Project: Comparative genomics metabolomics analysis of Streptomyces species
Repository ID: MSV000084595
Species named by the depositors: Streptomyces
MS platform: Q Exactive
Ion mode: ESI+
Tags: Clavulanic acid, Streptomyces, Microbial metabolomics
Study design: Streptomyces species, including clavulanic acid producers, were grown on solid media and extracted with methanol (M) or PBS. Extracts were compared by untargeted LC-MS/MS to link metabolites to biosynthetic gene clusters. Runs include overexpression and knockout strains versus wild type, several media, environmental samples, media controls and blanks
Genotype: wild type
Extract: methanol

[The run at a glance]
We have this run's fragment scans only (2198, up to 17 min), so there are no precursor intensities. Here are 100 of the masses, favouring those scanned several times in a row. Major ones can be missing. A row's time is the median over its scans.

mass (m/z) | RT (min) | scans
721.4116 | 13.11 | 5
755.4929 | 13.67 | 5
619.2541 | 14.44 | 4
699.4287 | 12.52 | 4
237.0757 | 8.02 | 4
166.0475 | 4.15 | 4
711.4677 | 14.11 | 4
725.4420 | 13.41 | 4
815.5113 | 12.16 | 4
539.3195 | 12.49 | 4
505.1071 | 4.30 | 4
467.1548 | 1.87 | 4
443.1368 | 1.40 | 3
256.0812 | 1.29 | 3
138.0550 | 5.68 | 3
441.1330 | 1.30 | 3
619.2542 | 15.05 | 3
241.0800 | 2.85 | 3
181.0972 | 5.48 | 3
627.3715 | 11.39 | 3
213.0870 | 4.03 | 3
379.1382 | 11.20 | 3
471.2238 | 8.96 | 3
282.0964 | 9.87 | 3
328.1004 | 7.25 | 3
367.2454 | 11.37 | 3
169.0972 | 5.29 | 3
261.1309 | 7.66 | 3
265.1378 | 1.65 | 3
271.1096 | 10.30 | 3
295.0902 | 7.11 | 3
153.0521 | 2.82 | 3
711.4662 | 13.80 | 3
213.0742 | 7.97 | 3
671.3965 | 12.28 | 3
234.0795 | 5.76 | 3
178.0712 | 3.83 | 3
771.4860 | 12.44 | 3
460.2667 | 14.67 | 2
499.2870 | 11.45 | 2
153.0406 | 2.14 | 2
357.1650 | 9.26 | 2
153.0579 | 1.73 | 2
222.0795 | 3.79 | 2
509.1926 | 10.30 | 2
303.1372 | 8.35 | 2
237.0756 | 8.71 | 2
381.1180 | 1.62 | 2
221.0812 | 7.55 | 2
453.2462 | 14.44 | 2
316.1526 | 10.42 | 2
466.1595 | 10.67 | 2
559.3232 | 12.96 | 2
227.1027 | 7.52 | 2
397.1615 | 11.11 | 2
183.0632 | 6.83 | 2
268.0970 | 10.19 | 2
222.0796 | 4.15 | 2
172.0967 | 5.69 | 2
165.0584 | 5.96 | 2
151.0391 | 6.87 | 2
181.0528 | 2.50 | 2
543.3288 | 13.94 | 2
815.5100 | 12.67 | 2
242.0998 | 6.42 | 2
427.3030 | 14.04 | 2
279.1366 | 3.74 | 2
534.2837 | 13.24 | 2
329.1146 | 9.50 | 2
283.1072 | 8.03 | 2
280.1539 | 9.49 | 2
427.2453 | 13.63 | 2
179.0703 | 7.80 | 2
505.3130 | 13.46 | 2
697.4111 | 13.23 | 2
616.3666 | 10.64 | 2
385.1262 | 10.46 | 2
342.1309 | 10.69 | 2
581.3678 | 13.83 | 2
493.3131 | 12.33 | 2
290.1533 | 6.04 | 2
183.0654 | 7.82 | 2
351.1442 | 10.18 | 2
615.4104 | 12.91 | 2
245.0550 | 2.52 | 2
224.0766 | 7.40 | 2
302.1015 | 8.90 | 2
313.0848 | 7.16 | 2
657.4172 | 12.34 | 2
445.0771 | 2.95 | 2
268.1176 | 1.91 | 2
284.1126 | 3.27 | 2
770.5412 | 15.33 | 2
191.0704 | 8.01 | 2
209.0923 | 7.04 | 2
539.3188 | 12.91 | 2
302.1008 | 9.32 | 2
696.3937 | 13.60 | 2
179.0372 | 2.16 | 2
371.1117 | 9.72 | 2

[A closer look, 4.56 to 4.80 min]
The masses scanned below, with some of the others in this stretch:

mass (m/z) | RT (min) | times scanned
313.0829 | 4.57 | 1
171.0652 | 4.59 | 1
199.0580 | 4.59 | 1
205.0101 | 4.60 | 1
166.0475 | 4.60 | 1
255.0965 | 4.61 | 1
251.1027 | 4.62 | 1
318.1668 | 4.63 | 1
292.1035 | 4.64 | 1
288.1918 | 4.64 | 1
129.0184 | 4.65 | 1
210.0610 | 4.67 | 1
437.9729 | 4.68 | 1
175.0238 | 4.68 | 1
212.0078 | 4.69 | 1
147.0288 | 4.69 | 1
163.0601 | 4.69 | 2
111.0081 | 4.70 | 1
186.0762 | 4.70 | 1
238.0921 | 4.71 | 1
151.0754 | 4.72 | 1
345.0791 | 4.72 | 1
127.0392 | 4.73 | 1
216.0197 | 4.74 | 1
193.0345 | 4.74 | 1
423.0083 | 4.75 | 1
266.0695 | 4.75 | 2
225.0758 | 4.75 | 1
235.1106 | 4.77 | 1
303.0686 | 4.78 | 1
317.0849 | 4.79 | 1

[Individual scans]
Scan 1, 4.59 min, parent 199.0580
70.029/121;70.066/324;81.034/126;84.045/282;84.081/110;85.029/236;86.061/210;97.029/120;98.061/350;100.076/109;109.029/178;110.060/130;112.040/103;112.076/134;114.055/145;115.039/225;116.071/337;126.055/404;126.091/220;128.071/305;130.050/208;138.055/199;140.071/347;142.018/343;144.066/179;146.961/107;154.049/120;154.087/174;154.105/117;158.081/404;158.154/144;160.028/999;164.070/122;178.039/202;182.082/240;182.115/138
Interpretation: Fragments with one fitting formula: 130.050 C5H8NO3+, 126.055 C6H8NO2+, 115.039 C5H7O3+, 85.029 C4H5O2+, 70.029 C3H4NO+.

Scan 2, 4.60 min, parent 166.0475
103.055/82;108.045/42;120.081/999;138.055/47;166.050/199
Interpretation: Tentative composition C8H8NO3+.

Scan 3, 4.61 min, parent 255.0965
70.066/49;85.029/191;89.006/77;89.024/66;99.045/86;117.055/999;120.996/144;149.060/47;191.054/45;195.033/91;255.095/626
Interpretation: Fragments with one fitting formula: 117.055 C5H9O3+, 99.045 C5H7O2+, 89.024 C3H5O3+, 85.029 C4H5O2+.

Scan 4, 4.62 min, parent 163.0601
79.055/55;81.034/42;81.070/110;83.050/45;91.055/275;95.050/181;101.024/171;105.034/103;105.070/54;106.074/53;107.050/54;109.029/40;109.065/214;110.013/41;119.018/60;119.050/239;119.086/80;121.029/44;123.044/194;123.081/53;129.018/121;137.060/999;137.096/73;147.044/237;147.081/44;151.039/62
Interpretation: Tentative composition C6H11O5+. This scan alone may not settle the call. Much of the strong signal is not assigned to this ion.

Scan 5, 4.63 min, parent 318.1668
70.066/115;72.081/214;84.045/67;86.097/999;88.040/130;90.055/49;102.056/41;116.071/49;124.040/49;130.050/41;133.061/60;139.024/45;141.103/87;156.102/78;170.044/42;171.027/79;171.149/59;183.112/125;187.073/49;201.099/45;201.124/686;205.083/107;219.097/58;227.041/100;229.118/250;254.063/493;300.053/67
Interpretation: Tentatively Ile-Asp-Ala, CCC(C)C(N)C(=O)NC(CC(=O)O)C(=O)NC(C)C(=O)O or a related isomer (C13H23N3O6, [M+H]+). Likely class: Polypeptides.
Assigned peaks: m/z 70.066 C4H8N+; m/z 72.081 C4H10N+; m/z 84.045 C4H6NO+; m/z 86.097 C5H12N+; m/z 88.040 C3H6NO2+; m/z 90.055 C3H8NO2+; m/z 102.056 C4H8NO2+; m/z 116.071 C5H10NO2+; m/z 124.040 C6H6NO2+; m/z 130.050 C5H8NO3+; m/z 133.061 C4H9N2O3+; m/z 139.024 C3H7O6+; m/z 141.103 C7H13N2O+; m/z 156.102 C8H14NO2+; m/z 170.044 C7H8NO4+; m/z 171.149 C9H19N2O+; m/z 201.124 C9H17N2O3+; m/z 205.083 C7H13N2O5+; m/z 219.097 C8H15N2O5+ (C5H9NO lost); m/z 229.118 C10H17N2O4+ (C3H7NO2 lost)
Chance of each structure for C13H23N3O6 [M+H]+: Ile-Asp-Ala, CCC(C)C(N)C(=O)NC(CC(=O)O)C(=O)NC(C)C(=O)O (0.39); Leu-Asp-Ala, CC(C)CC(N)C(=O)NC(CC(=O)O)C(=O)NC(C)C(=O)O (0.09); none of these (0.52)

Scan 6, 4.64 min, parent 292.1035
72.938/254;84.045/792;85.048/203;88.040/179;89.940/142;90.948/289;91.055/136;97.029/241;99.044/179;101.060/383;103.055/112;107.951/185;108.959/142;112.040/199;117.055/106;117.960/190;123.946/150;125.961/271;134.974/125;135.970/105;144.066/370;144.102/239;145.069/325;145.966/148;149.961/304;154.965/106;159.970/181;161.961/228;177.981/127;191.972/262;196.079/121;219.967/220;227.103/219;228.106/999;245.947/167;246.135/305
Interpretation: Tentative composition C11H18NO8+. This scan alone may not settle the call.

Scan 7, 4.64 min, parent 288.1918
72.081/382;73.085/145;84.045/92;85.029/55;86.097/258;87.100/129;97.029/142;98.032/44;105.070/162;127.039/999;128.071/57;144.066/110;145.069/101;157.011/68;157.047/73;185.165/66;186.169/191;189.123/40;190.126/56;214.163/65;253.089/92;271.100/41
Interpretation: Tentative composition C13H26N3O4+.
Assigned peaks: m/z 72.081 C4H10N+; m/z 84.045 C4H6NO+; m/z 85.029 C4H5O2+; m/z 86.097 C5H12N+; m/z 97.029 C5H5O2+; m/z 105.070 C8H9+; m/z 127.039 C6H7O3+; m/z 128.071 C6H10NO2+; m/z 144.066 C6H10NO3+; m/z 185.165 C10H21N2O+; m/z 189.123 C8H17N2O3+ (C5H9NO lost)
Chance of each structure for C13H25N3O4 [M+H]+: Val-Ile-Gly, CCC(C)C(NC(=O)C(N)C(C)C)C(=O)NCC(=O)O (0.07); Val-Leu-Gly, CC(C)CC(NC(=O)C(N)C(C)C)C(=O)NCC(=O)O (0.04); Val-Gly-Ile, CCC(C)C(NC(=O)CNC(=O)C(N)C(C)C)C(=O)O (0.04); Ile-Val-Gly, CCC(C)C(N)C(=O)NC(C(=O)NCC(=O)O)C(C)C (0.04); none of these (0.81)

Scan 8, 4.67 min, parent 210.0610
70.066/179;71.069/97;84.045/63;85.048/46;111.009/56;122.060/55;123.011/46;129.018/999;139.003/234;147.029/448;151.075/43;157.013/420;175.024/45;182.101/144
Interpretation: Likely Citric acid, O=C(O)CC(O)(CC(=O)O)C(=O)O (C6H8O7, [M+NH4]+). Likely class: Carboxylic acids and derivatives.
Assigned peaks: m/z 111.009 C5H3O3+; m/z 129.018 C5H5O4+; m/z 147.029 C5H7O5+ (CH5NO2 lost); m/z 157.013 C6H5O5+ (2 H2O + NH3 lost); m/z 175.024 C6H7O6+ (H2O + NH3 lost)
Chance of each structure for C6H8O7 [M+NH4]+: Citric acid, O=C(O)CC(O)(CC(=O)O)C(=O)O (0.88); none of these (0.12)

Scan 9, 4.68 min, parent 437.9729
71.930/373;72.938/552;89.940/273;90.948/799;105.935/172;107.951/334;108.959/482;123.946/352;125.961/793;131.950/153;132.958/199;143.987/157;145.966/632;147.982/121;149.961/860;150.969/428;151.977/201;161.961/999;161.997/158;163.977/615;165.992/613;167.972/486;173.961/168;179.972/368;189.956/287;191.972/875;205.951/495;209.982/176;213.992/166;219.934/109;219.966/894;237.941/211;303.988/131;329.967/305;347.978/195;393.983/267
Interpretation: Likely inorganic or metal-containing ion.

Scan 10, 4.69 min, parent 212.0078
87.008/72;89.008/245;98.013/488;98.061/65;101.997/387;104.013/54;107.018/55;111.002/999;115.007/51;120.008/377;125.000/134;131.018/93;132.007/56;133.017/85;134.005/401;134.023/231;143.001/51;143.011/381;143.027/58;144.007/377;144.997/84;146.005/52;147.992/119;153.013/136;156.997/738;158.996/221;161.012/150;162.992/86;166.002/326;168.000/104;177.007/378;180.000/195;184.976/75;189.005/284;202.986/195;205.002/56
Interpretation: Neutral losses: CH2O2 to 166.002, CH2O2 + H2O to 147.992.

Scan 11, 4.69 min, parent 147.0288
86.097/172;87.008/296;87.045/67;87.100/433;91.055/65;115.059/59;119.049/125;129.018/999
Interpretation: Neutral losses: H2O to 129.018, C2H4O2 to 87.008. Fragments with one fitting formula: 129.018 C5H5O4+, 87.045 C4H7O2+, 87.008 C3H3O3+.

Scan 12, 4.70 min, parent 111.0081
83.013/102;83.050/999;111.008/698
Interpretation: Neutral losses: CO to 83.013. Fragments with one fitting formula: 83.013 C4H3O2+.

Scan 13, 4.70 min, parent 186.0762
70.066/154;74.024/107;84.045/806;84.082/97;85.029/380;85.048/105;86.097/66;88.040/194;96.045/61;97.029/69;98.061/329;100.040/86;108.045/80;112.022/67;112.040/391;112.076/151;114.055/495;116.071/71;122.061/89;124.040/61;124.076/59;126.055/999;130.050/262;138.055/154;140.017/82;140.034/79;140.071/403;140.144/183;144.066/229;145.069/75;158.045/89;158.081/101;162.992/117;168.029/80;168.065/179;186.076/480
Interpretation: The ion is C8H12NO4+.
Assigned peaks: m/z 70.066 C4H8N+; m/z 74.024 C2H4NO2+; m/z 84.045 C4H6NO+; m/z 84.082 C5H10N+; m/z 85.029 C4H5O2+; m/z 86.097 C5H12N+ (C3O4 lost); m/z 88.040 C3H6NO2+ (C5H6O2 lost); m/z 96.045 C5H6NO+ (C3H6O3 lost); m/z 97.029 C5H5O2+ (C3H7NO2 lost); m/z 98.061 C5H8NO+ (C3H4O3 lost); m/z 100.040 C4H6NO2+ (C4H6O2 lost); m/z 108.045 C6H6NO+ (C2H6O3 lost); m/z 112.040 C5H6NO2+ (C3H6O2 lost); m/z 112.076 C6H10NO+ (C2H2O3 lost); m/z 114.055 C5H8NO2+ (C3H4O2 lost); m/z 116.071 C5H10NO2+ (C3H2O2 lost); m/z 122.061 C7H8NO+ (CH2O2 + H2O lost); m/z 124.040 C6H6NO2+ (C2H6O2 lost); m/z 124.076 C7H10NO+ (CH2O3 lost); m/z 126.055 C6H8NO2+ (C2H4O2 lost); m/z 130.050 C5H8NO3+ (C3H4O lost); m/z 138.055 C7H8NO2+ (CH4O2 lost); m/z 140.034 C6H6NO3+ (C2H6O lost); m/z 140.071 C7H10NO2+ (CH2O2 lost); m/z 144.066 C6H10NO3+ (C2H2O lost); m/z 158.045 C6H8NO4+ (C2H4 lost); m/z 158.081 C7H12NO3+ (CO lost); m/z 168.065 C8H10NO3+ (H2O lost); m/z 186.076 C8H12NO4+ precursor

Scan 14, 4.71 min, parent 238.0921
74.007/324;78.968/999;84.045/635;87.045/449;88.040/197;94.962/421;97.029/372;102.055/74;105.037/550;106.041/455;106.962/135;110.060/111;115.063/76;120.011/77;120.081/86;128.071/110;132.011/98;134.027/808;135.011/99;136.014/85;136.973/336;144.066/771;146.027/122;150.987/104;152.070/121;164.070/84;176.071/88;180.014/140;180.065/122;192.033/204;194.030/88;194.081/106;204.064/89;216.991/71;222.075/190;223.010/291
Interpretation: Tentative composition C8H16NO7+. Much of the strong signal is not assigned to this ion.

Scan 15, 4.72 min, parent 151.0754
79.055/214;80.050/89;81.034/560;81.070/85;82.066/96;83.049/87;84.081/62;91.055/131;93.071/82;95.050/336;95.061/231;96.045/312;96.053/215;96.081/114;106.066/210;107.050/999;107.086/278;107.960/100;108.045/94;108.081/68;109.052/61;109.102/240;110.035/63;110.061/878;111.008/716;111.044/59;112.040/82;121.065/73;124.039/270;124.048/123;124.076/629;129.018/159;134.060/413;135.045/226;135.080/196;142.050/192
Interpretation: The ion is C9H11O2+. Much of the strong signal is not assigned to this ion.

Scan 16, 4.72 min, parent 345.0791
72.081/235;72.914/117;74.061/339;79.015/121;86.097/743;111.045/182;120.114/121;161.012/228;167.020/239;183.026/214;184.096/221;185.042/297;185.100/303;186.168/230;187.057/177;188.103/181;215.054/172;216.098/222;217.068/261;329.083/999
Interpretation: Neutral losses: C6H10O5 to 183.026. Fragments with one fitting formula: 111.045 C6H7O2+, 86.097 C5H12N+, 74.061 C3H8NO+, 72.081 C4H10N+.

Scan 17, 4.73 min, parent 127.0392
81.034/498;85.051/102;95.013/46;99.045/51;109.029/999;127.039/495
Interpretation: The ion is C6H7O3+.
Assigned peaks: m/z 81.034 C5H5O+ (CH2O2 lost); m/z 95.013 C5H3O2+ (CH4O lost); m/z 99.045 C5H7O2+ (CO lost); m/z 109.029 C6H5O2+ (H2O lost); m/z 127.039 C6H7O3+ precursor

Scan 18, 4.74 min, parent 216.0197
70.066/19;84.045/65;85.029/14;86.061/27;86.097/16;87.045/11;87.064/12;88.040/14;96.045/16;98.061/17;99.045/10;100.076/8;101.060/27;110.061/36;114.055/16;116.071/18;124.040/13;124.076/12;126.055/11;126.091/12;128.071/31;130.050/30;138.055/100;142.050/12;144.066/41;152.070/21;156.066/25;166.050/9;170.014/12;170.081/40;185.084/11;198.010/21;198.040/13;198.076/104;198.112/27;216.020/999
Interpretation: Neutral losses: H2O to 198.010, CH2O2 to 170.014. Fragments with one fitting formula: 142.050 C6H8NO3+, 138.055 C7H8NO2+, 88.040 C3H6NO2+, 84.045 C4H6NO+.

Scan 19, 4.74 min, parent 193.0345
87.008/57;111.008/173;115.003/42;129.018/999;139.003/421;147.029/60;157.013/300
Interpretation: Appears at about the same time as scan 8, and together they fit one molecule, C6H8O7, as [M+NH4]+ there and [M+H]+ here. Putatively Citric acid (C6H8O7, [M+H]+): O=C(O)CC(O)(CC(=O)O)C(=O)O.
Assigned peaks: m/z 87.008 C3H3O3+; m/z 111.008 C5H3O3+; m/z 115.003 C4H3O4+ (C2H6O3 lost); m/z 129.018 C5H5O4+ (CH2O2 + H2O lost); m/z 147.029 C5H7O5+ (CH2O2 lost); m/z 157.013 C6H5O5+ (2 H2O lost)

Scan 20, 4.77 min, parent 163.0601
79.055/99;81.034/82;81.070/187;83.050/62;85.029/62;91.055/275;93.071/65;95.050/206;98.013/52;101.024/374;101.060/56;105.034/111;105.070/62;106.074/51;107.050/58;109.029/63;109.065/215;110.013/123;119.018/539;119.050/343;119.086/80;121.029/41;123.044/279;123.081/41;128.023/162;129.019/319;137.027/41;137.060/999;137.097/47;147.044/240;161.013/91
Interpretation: Tentative composition C6H11O5+. This scan alone may not settle the call. Much of the strong signal is not assigned to this ion.

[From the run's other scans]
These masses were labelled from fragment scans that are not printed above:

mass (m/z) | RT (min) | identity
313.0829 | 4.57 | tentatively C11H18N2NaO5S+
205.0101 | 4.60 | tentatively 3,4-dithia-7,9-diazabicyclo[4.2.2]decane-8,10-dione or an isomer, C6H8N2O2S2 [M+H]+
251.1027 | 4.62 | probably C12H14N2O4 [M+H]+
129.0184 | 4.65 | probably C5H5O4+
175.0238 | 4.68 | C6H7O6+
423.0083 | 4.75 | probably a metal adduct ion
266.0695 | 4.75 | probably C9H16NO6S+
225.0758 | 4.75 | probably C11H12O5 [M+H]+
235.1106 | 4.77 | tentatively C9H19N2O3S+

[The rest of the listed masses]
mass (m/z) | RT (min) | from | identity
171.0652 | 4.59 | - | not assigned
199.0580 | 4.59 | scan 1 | not assigned
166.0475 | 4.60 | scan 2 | tentatively C8H8NO3+
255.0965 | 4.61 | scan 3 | not assigned
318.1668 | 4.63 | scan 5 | tentatively Ile-Asp-Ala or an isomer, C13H23N3O6 [M+H]+
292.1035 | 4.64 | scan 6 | tentatively C11H18NO8+
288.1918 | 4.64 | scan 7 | tentatively C13H26N3O4+
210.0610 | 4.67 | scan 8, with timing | probably [M+NH4]+ of the molecule that gives 193.0345 (putatively Citric acid)
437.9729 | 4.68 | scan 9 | probably an inorganic or metal-containing ion
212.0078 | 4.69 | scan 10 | not assigned
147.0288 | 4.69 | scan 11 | not assigned
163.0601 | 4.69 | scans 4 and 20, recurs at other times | tentatively C6H11O5+ (the spectrum may be mixed) (perhaps background, or a peak's tail)
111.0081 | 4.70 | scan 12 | not assigned
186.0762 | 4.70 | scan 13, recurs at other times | C8H12NO4+ (perhaps background, or a peak's tail)
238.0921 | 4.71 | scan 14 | tentatively C8H16NO7+ (the spectrum may be mixed)
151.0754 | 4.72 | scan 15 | probably C9H11O2+ (the spectrum may be mixed)
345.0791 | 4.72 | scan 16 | not assigned
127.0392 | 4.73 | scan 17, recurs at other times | C6H7O3+ (perhaps background, or a peak's tail)
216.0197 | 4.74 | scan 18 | not assigned
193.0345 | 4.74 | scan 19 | putatively Citric acid, C6H8O7 [M+H]+
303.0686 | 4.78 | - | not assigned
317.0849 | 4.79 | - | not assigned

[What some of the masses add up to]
- At 4.74 min, 2 masses probably come from one molecule, putatively Citric acid (C6H8O7): 193.0345 [M+H]+ and 210.0610 [M+NH4]+.